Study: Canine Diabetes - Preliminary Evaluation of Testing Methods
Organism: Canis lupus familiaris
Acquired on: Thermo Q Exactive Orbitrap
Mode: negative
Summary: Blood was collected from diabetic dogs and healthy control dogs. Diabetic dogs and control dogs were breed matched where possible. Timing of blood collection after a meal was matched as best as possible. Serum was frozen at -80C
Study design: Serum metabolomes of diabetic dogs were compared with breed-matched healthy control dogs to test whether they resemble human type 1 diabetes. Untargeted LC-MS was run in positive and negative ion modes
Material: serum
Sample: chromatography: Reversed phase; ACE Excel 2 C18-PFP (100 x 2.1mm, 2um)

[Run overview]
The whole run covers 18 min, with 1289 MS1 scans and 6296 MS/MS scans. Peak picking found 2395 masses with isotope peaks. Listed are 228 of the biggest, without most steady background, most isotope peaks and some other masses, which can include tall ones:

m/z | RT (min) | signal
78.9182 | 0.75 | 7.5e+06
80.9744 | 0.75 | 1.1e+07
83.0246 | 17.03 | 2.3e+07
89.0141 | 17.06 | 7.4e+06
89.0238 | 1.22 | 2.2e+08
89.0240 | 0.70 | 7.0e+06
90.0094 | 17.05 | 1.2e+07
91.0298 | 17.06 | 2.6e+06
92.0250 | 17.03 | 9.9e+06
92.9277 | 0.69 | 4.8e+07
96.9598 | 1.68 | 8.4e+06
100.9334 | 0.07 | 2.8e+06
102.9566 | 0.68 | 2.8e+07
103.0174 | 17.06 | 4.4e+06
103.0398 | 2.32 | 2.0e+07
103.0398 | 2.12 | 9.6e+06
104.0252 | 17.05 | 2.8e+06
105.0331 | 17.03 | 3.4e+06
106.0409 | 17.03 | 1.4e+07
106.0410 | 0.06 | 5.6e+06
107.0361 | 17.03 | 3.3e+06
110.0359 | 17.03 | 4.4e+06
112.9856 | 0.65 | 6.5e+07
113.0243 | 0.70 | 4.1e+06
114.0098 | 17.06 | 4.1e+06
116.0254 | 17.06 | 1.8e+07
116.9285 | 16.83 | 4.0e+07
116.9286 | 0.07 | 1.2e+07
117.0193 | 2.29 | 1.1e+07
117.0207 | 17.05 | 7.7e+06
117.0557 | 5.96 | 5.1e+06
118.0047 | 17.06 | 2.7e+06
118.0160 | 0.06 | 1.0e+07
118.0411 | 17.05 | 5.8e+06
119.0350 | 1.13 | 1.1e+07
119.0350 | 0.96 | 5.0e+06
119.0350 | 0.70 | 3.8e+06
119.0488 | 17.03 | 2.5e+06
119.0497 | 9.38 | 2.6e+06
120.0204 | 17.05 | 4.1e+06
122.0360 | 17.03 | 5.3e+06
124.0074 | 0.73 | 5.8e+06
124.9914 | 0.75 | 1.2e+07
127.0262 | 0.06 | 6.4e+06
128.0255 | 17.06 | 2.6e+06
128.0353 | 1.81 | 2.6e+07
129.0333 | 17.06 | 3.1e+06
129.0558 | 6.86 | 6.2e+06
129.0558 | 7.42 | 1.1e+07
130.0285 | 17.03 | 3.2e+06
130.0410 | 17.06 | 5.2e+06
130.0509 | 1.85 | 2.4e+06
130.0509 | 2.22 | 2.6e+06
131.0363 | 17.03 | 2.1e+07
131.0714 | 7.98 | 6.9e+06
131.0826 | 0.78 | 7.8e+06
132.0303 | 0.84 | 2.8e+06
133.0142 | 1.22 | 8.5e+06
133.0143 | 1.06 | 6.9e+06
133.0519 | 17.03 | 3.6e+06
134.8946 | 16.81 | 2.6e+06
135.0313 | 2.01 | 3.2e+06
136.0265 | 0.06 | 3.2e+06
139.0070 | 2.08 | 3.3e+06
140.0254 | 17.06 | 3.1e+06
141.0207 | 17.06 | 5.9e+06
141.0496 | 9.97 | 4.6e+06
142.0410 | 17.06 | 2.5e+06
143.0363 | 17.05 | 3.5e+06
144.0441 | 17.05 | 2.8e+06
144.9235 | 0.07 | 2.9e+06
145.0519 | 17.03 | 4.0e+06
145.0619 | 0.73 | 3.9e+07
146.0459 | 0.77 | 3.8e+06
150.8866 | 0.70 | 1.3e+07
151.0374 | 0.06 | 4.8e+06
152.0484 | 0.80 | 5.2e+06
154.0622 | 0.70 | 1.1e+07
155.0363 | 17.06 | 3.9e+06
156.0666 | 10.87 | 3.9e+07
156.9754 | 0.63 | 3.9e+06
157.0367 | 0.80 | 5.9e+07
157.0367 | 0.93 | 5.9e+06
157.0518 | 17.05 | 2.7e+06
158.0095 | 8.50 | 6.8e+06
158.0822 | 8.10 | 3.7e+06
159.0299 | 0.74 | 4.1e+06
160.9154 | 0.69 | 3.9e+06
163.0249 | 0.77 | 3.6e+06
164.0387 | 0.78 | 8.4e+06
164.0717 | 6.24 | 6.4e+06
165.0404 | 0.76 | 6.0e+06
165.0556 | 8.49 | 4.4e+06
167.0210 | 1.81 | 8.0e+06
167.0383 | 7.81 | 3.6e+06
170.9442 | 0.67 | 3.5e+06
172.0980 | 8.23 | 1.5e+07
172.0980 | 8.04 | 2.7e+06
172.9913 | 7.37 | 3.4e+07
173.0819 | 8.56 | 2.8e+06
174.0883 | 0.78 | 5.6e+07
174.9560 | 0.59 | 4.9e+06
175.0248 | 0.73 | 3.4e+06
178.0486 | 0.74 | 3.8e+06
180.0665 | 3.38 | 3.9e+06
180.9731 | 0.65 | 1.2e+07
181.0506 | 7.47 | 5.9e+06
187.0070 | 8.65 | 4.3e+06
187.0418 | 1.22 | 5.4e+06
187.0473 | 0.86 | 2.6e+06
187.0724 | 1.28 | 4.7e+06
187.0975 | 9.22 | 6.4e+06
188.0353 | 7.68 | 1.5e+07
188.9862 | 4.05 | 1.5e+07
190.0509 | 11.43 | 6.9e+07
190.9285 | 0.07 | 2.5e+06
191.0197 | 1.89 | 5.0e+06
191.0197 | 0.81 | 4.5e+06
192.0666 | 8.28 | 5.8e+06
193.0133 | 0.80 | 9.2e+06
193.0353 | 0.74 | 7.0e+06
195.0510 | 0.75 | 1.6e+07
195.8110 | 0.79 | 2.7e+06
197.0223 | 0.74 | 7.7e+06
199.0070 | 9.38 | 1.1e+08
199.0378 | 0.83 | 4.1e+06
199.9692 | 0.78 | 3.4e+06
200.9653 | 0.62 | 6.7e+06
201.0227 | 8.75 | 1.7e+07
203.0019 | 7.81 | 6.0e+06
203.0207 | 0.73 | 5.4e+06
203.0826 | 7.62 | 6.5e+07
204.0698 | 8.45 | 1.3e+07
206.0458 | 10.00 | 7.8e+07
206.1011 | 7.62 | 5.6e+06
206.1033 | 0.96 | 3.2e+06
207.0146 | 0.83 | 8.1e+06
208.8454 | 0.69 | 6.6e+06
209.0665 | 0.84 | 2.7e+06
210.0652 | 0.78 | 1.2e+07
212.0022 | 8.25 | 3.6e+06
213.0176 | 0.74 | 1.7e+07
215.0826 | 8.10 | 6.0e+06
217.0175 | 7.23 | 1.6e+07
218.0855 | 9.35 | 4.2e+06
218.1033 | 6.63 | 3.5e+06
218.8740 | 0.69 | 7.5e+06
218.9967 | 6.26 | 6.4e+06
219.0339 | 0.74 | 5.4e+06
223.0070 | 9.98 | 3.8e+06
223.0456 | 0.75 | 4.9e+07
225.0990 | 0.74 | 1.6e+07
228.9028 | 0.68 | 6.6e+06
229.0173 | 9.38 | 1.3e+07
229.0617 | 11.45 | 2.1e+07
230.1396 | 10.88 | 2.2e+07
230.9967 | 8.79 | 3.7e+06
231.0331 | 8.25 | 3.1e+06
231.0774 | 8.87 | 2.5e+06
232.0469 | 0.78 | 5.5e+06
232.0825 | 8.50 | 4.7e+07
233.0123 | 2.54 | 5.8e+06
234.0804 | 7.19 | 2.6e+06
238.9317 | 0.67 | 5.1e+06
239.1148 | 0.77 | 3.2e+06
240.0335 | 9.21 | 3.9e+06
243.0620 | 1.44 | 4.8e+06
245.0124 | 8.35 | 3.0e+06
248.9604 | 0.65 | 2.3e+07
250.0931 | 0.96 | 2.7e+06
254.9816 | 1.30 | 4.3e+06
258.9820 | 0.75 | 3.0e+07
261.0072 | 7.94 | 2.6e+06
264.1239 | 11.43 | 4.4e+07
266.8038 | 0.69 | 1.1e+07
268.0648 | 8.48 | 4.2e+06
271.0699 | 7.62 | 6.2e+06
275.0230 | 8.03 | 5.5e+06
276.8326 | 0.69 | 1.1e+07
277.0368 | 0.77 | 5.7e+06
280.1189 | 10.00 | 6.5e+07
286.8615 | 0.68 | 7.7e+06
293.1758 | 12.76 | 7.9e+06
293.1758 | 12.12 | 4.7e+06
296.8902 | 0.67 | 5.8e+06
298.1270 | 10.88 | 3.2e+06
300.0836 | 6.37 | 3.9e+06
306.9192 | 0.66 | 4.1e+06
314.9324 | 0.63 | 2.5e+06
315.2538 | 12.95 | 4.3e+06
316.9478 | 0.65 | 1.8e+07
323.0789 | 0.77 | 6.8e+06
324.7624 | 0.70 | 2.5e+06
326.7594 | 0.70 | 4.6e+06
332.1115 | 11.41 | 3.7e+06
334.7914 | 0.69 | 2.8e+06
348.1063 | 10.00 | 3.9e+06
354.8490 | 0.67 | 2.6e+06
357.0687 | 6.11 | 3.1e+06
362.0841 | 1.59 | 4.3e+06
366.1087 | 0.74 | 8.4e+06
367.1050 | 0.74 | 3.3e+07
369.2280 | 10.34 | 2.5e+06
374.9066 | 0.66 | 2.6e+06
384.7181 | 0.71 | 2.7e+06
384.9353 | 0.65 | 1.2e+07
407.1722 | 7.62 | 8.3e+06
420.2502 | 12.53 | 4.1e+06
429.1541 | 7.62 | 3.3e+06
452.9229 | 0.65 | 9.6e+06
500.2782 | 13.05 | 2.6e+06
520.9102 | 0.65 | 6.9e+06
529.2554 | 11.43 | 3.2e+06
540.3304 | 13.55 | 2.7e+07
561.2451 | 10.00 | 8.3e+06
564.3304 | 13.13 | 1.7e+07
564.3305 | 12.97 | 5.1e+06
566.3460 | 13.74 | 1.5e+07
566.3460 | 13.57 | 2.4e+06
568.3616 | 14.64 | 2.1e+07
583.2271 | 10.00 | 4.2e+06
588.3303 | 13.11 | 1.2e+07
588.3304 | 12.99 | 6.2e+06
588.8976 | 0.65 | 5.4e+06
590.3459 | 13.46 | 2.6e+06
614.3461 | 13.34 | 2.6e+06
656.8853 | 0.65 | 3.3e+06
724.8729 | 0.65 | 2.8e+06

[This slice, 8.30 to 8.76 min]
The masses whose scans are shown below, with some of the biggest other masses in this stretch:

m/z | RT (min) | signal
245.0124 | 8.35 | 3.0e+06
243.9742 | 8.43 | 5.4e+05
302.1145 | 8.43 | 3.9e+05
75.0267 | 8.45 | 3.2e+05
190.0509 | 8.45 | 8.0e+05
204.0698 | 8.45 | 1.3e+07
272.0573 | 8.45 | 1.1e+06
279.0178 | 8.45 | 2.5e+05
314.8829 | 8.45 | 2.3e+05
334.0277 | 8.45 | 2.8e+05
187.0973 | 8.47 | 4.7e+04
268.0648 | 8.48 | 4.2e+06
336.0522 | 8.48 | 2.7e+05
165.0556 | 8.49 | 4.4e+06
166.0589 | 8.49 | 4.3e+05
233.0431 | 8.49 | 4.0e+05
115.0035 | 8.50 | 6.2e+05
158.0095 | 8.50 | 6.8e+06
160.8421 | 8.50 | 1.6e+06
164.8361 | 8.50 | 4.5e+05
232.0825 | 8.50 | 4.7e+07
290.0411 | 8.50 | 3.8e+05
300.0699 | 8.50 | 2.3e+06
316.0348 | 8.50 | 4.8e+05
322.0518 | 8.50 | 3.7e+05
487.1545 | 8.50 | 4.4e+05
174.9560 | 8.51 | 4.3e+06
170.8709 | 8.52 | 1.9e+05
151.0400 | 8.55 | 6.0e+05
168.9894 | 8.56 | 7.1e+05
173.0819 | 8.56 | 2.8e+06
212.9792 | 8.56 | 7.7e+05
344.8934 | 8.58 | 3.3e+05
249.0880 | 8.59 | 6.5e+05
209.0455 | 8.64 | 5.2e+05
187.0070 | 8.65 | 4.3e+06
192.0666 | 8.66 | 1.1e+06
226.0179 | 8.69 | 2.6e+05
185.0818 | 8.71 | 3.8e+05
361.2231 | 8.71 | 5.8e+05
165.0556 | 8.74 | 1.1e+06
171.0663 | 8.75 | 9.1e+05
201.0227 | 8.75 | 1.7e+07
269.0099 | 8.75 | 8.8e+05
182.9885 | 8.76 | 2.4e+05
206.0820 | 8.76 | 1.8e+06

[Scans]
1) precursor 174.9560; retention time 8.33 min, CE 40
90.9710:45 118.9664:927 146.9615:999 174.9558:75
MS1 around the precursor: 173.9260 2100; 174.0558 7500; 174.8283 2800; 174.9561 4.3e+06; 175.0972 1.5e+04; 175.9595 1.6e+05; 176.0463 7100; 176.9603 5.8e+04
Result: Likely calcium adduct ion: CaC3H3O6-. Estimated probability 0.89.

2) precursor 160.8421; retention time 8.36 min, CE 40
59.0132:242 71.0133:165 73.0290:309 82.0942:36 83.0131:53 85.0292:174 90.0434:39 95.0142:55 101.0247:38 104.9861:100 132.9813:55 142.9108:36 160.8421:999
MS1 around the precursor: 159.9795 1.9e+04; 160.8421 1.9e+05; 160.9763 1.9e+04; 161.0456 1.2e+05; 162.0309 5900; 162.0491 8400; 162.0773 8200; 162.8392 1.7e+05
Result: No confident formula. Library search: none.

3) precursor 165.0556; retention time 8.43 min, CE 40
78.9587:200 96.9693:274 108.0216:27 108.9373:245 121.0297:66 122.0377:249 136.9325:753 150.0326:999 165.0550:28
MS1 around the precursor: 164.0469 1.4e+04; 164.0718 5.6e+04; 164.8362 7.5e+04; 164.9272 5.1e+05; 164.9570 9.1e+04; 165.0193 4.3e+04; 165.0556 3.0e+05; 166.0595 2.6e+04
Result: The ion is C9H9O3-. This scan alone may not settle the call. Much of the strong signal is not assigned to this ion. The spectrum may be mixed.

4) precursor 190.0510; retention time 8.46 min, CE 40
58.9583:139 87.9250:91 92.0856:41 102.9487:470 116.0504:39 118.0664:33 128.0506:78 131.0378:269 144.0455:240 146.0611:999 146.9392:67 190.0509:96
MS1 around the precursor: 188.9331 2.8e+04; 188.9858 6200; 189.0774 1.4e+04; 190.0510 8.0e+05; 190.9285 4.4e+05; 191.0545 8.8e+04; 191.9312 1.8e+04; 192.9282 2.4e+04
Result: The ion is C10H8NO3-. Estimated probability 1.00. Likely class: Indoles and derivatives.
Peak assignments: m/z 128.0506 C9H6N- (loss of CH2O3); m/z 131.0378 C8H5NO-•; m/z 144.0455 C9H6NO- (loss of CH2O2); m/z 146.0611 C9H8NO- (loss of CO2); m/z 190.0509 C10H8NO3- precursor

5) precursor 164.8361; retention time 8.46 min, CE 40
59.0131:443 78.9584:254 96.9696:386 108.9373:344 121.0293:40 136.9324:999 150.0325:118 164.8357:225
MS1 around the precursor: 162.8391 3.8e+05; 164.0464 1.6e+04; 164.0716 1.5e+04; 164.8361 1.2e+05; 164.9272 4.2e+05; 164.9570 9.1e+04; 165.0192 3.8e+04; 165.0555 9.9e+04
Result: Likely inorganic or metal-containing ion. Estimated probability 0.80. The spectrum may be mixed.

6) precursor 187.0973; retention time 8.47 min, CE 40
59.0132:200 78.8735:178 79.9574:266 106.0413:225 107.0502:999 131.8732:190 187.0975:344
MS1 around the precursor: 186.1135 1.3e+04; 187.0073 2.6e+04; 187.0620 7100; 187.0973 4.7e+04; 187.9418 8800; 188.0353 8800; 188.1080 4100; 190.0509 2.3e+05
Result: The ion is C9H15O4-. Estimated probability 1.00.
Peak assignments: m/z 59.0132 C2H3O2-; m/z 107.0502 C7H7O-; m/z 187.0975 C9H15O4- precursor

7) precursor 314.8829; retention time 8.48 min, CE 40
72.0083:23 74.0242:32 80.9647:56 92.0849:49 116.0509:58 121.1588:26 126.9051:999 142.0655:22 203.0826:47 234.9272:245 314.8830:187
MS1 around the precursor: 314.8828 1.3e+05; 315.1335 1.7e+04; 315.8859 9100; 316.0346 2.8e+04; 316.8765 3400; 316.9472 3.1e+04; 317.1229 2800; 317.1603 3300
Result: Likely inorganic or metal-containing ion. Estimated probability 0.80.

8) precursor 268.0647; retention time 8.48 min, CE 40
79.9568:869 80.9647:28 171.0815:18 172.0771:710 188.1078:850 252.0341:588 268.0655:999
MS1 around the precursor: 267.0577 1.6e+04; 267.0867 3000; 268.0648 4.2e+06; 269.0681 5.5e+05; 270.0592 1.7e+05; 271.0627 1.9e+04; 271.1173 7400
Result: Tentative composition C12H14NO4S-. Estimated probability 0.83.
Structure candidates for C12H15NO4S [M-H]-, most likely first: CC1=CC(C)(C)Nc2ccc(OS(=O)(=O)O)cc21 (in silico), p=0.15; none of these, p=0.85
Peak assignments: m/z 172.0771 C11H10NO- (loss of CH4O3S); m/z 188.1078 C12H14NO- (loss of SO3); m/z 252.0341 C11H10NO4S- (loss of CH4); m/z 268.0655 C12H14NO4S- precursor

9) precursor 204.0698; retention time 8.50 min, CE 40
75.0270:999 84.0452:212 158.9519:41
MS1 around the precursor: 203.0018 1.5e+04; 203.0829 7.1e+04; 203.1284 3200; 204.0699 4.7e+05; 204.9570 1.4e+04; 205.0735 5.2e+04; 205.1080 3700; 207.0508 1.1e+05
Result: The ion is C8H14NO3S-. Estimated probability 1.00. Likely class: Carboxylic acids and derivatives.
Peak assignments: m/z 75.0270 C3H7S-; m/z 84.0452 C4H6NO-

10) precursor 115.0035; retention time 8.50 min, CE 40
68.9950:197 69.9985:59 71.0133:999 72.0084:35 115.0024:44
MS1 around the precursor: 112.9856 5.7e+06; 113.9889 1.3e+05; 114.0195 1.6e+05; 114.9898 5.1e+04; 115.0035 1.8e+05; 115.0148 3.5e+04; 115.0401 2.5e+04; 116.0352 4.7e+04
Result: The ion is C4H3O4-. Estimated probability 1.00.
Peak assignments: m/z 71.0133 C3H3O2- (loss of CO2); m/z 115.0024 C4H3O4- precursor

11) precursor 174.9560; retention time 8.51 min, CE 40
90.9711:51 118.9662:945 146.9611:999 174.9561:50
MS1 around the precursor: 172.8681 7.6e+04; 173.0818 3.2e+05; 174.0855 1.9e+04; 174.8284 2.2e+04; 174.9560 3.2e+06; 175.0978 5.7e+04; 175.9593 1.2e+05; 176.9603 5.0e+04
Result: Likely calcium adduct ion: CaC3H3O6-. Estimated probability 0.89.

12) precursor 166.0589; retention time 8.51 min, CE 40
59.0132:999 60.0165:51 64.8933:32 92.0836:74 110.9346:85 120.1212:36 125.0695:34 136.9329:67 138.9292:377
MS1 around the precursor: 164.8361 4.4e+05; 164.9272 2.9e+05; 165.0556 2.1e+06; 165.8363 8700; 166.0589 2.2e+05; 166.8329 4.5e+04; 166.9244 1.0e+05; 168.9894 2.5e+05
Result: Tentative composition C9H9O3-. What was isolated is the M+1 isotope of that ion. Estimated probability 0.88.

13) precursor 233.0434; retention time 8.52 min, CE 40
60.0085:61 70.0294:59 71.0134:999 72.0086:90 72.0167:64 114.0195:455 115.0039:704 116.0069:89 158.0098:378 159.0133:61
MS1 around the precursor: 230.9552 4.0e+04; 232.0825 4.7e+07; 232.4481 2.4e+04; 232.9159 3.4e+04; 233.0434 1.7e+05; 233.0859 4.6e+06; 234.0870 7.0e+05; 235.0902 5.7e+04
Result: No confident formula. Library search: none. The spectrum may be mixed.

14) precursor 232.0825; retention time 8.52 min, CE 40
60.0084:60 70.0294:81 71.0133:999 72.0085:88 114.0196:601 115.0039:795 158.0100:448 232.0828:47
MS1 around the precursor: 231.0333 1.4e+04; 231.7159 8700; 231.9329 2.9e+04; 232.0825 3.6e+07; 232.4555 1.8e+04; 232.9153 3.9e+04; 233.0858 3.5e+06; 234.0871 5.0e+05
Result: Likely formula C9H15NO6 ([M-H]-, ion C9H14NO6-). Estimated probability 1.00. Likely class: Carboxylic acids and derivatives.
Structure candidates for C9H15NO6 [M-H]-, most likely first: Nalpha-(tert-butoxycarbonyl)-l-aspartic acid, CC(C)(C)OC(=O)NC(CC(=O)O)C(=O)O, p=0.39; none of these, p=0.61
Peak assignments: m/z 60.0084 CH2NO2-; m/z 70.0294 C3H4NO-; m/z 71.0133 C3H3O2-; m/z 72.0085 C2H2NO2-; m/z 114.0196 C4H4NO3-; m/z 115.0039 C4H3O4-; m/z 158.0100 C5H4NO5- (loss of C4H10O); m/z 232.0828 C9H14NO6- precursor

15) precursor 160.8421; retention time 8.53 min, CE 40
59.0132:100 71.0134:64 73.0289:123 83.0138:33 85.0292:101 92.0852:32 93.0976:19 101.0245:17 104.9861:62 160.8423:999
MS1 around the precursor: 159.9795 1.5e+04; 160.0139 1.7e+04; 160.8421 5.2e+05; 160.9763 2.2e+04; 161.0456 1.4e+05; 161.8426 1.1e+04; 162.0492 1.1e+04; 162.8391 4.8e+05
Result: No confident formula. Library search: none.

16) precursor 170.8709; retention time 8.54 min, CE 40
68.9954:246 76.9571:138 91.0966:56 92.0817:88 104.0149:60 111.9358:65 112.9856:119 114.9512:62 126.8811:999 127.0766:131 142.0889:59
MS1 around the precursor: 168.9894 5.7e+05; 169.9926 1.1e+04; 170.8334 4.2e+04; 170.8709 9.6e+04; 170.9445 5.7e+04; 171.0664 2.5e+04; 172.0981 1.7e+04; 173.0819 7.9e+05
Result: Likely inorganic or metal-containing ion. Estimated probability 0.80. The spectrum may be mixed.

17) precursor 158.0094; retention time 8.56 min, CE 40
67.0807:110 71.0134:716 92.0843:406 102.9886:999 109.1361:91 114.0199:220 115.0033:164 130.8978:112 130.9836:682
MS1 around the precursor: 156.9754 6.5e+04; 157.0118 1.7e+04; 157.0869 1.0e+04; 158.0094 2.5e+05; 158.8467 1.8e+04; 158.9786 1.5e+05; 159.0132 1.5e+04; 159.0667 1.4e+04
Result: Appears at about the same time as scan 14, whose fragments include this mass, so it may be a piece broken off in the ion source. Without that clue: Likely formula C5H5NO5 ([M-H]-, ion C5H4NO5-). Much of the strong signal is not assigned to this ion.

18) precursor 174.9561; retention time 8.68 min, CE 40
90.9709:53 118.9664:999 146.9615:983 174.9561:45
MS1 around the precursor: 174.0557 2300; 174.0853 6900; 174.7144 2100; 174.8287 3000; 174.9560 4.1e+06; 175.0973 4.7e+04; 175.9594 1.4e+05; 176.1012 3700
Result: Likely calcium adduct ion: CaC3H3O6-. Estimated probability 0.89.

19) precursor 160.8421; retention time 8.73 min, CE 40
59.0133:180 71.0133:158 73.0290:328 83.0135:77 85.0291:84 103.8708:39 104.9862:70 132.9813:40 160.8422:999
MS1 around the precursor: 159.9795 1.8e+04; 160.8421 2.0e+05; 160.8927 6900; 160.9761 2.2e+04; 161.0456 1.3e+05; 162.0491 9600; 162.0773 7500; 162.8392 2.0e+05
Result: No confident formula. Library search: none.

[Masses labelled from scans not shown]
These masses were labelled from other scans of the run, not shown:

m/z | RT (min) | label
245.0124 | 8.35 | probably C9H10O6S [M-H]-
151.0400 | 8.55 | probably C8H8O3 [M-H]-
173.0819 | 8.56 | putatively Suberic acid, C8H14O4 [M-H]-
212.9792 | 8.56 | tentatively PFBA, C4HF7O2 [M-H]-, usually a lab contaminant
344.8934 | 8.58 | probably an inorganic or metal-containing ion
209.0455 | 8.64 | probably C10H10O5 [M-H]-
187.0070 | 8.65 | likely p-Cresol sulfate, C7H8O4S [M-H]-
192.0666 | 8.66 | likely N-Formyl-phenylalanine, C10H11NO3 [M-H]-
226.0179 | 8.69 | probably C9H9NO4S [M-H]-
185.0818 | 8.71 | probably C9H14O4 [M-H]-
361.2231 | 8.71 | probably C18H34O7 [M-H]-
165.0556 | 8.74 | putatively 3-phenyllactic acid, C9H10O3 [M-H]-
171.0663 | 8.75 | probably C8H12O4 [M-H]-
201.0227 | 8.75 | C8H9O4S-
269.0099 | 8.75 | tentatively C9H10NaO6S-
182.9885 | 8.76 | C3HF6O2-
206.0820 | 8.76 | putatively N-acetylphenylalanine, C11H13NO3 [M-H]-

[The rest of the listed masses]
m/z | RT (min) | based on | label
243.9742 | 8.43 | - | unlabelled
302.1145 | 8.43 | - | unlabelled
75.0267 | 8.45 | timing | probably an in-source fragment of the molecule that gives 204.0698 (C8H14NO3S-)
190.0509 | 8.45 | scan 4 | C10H8NO3-
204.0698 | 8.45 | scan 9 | C8H14NO3S-
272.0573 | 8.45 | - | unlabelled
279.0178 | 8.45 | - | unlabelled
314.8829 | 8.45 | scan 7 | probably an inorganic or metal-containing ion
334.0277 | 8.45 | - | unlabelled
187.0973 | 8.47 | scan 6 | C9H15O4-
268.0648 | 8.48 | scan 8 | tentatively C12H14NO4S-
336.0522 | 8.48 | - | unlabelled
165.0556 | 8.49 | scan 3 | probably C9H9O3- (the spectrum may be mixed)
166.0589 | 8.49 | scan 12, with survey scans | probably an isotope peak of 165.0556
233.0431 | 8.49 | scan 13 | unlabelled
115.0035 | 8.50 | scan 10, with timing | C4H3O4-, probably an in-source fragment of the molecule that gives 232.0825 (C9H15NO6)
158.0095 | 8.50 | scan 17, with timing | C5H4NO5-, probably an in-source fragment of the molecule that gives 232.0825 (C9H15NO6)
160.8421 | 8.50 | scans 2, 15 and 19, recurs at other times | unlabelled (perhaps background, or a peak's tail)
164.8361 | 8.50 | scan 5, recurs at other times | probably an inorganic or metal-containing ion (perhaps background, or a peak's tail)
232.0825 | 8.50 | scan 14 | probably C9H15NO6 [M-H]-
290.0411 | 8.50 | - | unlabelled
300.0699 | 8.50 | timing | probably [M-H+HCOONa]- of the molecule that gives 232.0825 (C9H15NO6)
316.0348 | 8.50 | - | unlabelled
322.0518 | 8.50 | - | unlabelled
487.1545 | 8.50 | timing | probably [2M+Na-2H]- of the molecule that gives 232.0825 (C9H15NO6)
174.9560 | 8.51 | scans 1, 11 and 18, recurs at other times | probably a calcium adduct ion (perhaps background, or a peak's tail)
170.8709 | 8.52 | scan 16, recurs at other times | probably an inorganic or metal-containing ion (perhaps background, or a peak's tail)
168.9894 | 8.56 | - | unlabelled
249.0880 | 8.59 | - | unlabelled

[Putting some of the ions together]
- At 8.50 min, 5 masses probably come from one molecule, C9H15NO6: 232.0825 [M-H]-, 300.0699 [M-H+HCOONa]-, 487.1545 [2M+Na-2H]-, 115.0035 fragment and 158.0095 fragment.